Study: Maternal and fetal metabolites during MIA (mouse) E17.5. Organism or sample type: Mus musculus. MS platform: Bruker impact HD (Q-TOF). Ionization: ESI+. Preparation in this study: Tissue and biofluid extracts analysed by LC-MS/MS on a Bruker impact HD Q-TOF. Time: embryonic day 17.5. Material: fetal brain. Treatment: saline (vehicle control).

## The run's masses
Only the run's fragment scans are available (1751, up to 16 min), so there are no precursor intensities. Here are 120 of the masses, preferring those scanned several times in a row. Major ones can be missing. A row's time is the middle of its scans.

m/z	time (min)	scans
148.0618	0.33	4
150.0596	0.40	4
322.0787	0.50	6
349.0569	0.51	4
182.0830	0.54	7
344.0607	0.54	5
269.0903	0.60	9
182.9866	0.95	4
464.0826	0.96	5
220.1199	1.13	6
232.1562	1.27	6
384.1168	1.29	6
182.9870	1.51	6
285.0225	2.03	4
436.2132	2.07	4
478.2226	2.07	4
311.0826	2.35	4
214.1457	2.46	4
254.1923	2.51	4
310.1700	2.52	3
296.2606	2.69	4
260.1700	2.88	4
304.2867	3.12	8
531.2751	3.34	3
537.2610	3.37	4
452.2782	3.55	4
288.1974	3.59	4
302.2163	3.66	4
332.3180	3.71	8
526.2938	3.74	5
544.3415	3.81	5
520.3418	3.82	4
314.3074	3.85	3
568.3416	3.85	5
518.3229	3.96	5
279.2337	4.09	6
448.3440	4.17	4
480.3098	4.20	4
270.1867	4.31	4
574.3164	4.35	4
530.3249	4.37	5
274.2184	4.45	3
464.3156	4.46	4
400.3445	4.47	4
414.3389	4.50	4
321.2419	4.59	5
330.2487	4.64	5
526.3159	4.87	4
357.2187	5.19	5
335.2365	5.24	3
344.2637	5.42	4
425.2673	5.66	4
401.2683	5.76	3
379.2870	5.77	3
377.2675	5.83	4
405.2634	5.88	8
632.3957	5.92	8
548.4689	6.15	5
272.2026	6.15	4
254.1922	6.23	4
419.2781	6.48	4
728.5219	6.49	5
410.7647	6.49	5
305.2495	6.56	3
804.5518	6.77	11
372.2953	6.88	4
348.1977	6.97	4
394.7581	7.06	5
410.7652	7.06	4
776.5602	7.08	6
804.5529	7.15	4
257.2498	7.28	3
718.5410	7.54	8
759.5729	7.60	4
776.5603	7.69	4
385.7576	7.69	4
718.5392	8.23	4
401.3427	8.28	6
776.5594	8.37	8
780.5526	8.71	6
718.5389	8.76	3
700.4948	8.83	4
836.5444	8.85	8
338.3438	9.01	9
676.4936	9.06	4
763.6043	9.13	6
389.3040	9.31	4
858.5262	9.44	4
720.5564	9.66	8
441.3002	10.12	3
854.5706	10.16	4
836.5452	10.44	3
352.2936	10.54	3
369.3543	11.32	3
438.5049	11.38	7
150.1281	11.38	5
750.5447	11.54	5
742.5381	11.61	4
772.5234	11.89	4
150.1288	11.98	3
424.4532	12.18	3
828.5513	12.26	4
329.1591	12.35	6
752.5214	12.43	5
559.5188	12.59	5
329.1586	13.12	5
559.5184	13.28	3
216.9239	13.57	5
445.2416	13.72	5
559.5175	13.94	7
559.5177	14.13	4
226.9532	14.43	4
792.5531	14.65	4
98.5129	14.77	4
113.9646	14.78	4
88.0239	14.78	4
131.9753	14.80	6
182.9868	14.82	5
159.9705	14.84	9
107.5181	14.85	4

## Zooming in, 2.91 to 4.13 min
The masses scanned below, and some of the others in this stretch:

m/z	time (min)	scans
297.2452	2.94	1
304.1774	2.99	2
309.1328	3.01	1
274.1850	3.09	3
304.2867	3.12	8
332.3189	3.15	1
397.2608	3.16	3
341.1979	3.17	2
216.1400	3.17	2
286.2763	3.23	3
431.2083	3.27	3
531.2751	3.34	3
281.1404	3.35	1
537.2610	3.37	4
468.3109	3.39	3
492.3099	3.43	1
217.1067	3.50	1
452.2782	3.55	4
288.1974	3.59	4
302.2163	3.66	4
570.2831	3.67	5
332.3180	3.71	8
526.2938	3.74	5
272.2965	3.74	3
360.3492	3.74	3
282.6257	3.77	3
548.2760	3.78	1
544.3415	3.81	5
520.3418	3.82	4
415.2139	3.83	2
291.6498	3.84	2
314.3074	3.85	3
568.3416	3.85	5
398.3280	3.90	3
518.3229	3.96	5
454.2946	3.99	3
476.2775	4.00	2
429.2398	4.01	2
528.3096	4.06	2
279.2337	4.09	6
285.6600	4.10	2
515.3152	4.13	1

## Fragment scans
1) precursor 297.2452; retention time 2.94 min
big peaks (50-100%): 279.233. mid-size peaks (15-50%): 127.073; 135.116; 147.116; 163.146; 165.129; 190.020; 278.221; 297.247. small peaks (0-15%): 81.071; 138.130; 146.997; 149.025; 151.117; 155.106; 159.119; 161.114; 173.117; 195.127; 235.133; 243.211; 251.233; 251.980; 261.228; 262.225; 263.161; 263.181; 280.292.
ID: Best ion formula, uncertain: C18H33O3+.

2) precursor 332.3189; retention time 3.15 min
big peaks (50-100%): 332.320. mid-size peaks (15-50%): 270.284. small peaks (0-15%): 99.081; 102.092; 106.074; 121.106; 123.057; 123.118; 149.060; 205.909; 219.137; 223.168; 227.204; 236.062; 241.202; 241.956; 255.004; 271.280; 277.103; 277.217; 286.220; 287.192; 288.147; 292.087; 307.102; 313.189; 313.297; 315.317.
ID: Best ion formula, uncertain: C19H42NO3+. This scan alone may not settle the call.

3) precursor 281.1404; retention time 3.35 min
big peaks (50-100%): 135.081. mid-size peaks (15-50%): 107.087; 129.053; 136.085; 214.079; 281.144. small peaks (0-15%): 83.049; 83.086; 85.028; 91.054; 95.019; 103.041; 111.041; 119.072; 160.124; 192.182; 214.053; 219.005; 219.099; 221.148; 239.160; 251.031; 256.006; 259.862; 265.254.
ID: By mass alone: 119.072 C5H11O3+, 107.087 C8H11+, 91.054 C7H7+, 83.086 C6H11+. Formula: undetermined. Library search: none.

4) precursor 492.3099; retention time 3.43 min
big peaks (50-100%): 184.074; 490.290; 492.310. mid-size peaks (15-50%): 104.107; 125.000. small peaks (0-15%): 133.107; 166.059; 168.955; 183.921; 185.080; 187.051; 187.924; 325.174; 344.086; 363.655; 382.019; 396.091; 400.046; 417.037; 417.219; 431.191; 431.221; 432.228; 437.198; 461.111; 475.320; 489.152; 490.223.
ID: Fragments are those of a lysophosphatidylcholine. Mass fits LPC 16:2, C24H46NO7P, as [M+H]+.
Annotated peaks: m/z 125.000 C2H6O4P+ | m/z 168.955 C2H2O7P+ | m/z 184.074 C5H15NO4P+ | m/z 432.228 C21H37O7P+• | m/z 492.310 precursor

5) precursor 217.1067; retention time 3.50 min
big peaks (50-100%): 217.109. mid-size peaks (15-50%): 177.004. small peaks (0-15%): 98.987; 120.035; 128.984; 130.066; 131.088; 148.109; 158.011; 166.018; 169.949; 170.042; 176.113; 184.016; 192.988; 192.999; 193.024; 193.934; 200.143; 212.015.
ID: By mass alone: 148.109 C5H14N3O2+. Formula: undetermined. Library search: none.

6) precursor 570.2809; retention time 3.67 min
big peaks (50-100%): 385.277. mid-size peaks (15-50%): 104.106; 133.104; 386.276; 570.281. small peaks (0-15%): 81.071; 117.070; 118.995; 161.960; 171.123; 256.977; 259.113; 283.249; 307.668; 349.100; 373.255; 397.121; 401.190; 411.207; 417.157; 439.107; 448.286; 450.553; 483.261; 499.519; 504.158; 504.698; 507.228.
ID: Ion formula C28H45NO9P+; adduct and structure open. Likely class: Glycerophospholipids. This scan alone may not settle the call.
Annotated peaks: m/z 81.071 C6H9+ | m/z 161.960 C3HNO5P+ | m/z 259.113 C19H15O+ | m/z 385.277 C25H37O3+ | m/z 570.281 precursor

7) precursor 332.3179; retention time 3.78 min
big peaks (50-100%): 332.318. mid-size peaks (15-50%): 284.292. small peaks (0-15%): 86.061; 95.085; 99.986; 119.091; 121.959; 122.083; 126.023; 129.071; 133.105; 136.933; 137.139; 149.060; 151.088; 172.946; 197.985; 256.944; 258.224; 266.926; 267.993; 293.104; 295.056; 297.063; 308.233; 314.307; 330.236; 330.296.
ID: Best ion formula, uncertain: C19H42NO3+. This scan alone may not settle the call.

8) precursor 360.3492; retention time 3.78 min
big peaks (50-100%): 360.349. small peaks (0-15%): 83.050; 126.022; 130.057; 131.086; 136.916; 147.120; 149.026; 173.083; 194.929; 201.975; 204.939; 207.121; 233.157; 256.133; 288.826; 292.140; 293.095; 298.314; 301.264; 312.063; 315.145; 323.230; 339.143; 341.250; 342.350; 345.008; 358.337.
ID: Best ion formula, uncertain: C21H46NO3+. This scan alone may not settle the call.

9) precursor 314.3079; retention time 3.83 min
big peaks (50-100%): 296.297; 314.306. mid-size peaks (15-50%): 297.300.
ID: Best ion formula, uncertain: C19H40NO2+. This scan alone may not settle the call.
Annotated peaks: m/z 296.297 C19H38NO+ | m/z 314.306 precursor

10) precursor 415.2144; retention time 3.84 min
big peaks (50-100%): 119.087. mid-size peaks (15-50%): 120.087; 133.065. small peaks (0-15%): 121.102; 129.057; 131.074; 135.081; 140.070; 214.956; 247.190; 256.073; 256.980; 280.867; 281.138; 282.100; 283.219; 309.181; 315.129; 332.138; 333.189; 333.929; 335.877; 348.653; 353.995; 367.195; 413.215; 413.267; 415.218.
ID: Best ion formula, uncertain: C24H31O6+.
Annotated peaks: m/z 119.087 C9H11+ | m/z 121.102 C9H13+ | m/z 133.065 C9H9O+ | m/z 135.081 C9H11O+ | m/z 333.189 C23H25O2+ | m/z 367.195 C23H27O4+ | m/z 415.218 precursor

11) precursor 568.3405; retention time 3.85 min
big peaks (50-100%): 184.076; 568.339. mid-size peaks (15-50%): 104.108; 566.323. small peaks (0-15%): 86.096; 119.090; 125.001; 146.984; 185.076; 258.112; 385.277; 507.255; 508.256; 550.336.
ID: By mass alone: 104.108 C5H14NO+, 86.096 C5H12N+. Formula: undetermined. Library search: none.

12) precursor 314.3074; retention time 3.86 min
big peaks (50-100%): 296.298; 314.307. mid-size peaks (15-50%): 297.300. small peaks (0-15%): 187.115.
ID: Best ion formula, uncertain: C19H40NO2+. This scan alone may not settle the call.
Annotated peaks: m/z 296.298 C19H38NO+ | m/z 314.307 precursor

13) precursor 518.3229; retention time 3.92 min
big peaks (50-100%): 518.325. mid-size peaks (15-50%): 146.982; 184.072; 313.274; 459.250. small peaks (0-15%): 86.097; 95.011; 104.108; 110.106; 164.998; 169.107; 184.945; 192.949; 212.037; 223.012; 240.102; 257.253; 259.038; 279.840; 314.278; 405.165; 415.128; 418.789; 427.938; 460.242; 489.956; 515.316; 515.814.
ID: Likely the lipid LPC 16:0 (C24H50NO7P, [M+Na]+).
Annotated peaks: m/z 86.097 C5H12N+ | m/z 95.011 C3H4NaO2+ | m/z 104.108 C5H14NO+ | m/z 146.982 C2H5NaO4P+ | m/z 459.250 C21H41NaO7P+ | m/z 518.325 precursor

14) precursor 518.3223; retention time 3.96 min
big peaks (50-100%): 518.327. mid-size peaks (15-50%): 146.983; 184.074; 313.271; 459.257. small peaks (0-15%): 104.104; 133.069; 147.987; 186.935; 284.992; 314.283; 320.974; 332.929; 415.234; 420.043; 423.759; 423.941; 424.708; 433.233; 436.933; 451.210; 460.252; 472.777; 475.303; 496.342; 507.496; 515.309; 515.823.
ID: Best ion formula, uncertain: C24H50NNaO7P+.

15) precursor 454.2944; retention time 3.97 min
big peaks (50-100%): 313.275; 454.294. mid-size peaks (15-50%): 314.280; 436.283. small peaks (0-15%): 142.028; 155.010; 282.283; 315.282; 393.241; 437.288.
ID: lysophosphatidylethanolamine; LPE 16:0; C21H44NO7P; [M+H]+.
Annotated peaks: m/z 282.283 C18H36NO+ | m/z 313.275 C19H37O3+ | m/z 393.241 C19H38O6P+ | m/z 436.283 C21H43NO6P+ | m/z 454.294 precursor

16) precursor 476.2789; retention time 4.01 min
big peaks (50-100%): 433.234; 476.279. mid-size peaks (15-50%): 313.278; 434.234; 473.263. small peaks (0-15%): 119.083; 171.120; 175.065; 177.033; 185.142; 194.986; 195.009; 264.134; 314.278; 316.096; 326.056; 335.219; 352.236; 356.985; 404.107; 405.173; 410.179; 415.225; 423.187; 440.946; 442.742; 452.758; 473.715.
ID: Elutes with scan 15, and the two masses fit one molecule, C21H44NO7P, as [M+H]+ there and [M+Na]+ here. Likely the lipid LPE 16:0 (C21H44NO7P, [M+Na]+).
Annotated peaks: m/z 264.134 C9H24NNaO4P+ | m/z 415.225 C19H37NaO6P+ | m/z 433.234 C19H39NaO7P+ | m/z 476.279 precursor

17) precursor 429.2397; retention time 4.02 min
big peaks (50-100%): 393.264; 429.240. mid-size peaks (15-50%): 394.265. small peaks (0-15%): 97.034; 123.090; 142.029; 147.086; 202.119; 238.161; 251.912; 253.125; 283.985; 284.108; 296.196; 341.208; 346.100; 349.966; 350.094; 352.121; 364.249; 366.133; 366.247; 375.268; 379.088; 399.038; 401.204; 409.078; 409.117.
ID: Losses from the precursor: HCl to 393.264. Formula: undetermined. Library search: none.

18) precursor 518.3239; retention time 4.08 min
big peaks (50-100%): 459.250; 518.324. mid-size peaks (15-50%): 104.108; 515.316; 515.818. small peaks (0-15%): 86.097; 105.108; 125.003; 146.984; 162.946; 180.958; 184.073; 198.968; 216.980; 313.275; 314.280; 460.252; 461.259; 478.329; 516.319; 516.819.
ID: Tentatively the lipid LPC 16:0 (C24H50NO7P, [M+Na]+).
Annotated peaks: m/z 86.097 C5H12N+ | m/z 104.108 C5H14NO+ | m/z 146.984 C2H5NaO4P+ | m/z 313.275 C19H37O3+ | m/z 459.250 C21H41NaO7P+ | m/z 518.324 precursor

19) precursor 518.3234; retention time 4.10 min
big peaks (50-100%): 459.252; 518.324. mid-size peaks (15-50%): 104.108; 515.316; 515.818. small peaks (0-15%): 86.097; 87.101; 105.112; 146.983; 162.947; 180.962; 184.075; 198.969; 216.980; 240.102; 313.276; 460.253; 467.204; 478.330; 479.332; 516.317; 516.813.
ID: Likely the lipid LPC 16:0 (C24H50NO7P, [M+Na]+).
Annotated peaks: m/z 86.097 C5H12N+ | m/z 104.108 C5H14NO+ | m/z 146.983 C2H5NaO4P+ | m/z 313.276 C19H37O3+ | m/z 459.252 C21H41NaO7P+ | m/z 518.324 precursor

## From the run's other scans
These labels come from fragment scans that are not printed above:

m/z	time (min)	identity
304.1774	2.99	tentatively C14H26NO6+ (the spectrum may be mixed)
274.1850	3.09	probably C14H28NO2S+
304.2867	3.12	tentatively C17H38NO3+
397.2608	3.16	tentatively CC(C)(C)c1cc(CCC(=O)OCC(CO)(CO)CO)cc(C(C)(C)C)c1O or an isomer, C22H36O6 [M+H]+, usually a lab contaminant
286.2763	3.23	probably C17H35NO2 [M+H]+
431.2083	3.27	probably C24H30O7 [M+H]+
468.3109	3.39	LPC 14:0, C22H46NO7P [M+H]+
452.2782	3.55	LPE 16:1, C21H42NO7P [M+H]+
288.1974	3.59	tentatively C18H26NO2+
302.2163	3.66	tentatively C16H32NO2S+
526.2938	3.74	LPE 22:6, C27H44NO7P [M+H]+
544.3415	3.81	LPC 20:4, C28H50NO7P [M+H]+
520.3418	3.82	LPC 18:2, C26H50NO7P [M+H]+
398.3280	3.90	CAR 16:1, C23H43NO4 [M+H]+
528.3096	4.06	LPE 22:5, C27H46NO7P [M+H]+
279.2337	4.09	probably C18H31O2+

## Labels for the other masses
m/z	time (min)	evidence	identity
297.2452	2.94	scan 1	tentatively C18H33O3+
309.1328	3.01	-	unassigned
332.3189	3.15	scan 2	tentatively C19H42NO3+
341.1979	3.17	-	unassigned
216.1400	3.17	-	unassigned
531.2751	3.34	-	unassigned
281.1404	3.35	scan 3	unassigned
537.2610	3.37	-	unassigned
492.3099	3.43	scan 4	LPC 16:2, C24H46NO7P [M+H]+
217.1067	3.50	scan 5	unassigned
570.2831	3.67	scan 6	probably C28H45NO9P+
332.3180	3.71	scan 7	tentatively C19H42NO3+
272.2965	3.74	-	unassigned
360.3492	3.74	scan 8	tentatively C21H46NO3+
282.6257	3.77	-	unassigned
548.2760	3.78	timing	probably [M+Na]+ of the molecule that gives 526.2938 (LPE 22:6)
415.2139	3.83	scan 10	tentatively C24H31O6+
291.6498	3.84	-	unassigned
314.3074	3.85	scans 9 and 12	tentatively C19H40NO2+
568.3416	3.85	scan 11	unassigned
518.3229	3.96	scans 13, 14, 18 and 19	likely LPC 16:0, C24H50NO7P [M+Na]+
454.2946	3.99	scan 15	LPE 16:0, C21H44NO7P [M+H]+
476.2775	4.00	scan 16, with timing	probably [M+Na]+ of the molecule that gives 454.2946 (LPE 16:0)
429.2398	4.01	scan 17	unassigned
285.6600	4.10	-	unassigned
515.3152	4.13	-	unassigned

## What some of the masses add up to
- At 3.74 min, 2 masses probably come from one molecule, LPE 22:6 (C27H44NO7P): 526.2938 [M+H]+ and 548.2760 [M+Na]+.
- At 3.99 min, 2 masses probably come from one molecule, LPE 16:0 (C21H44NO7P): 454.2946 [M+H]+ and 476.2775 [M+Na]+.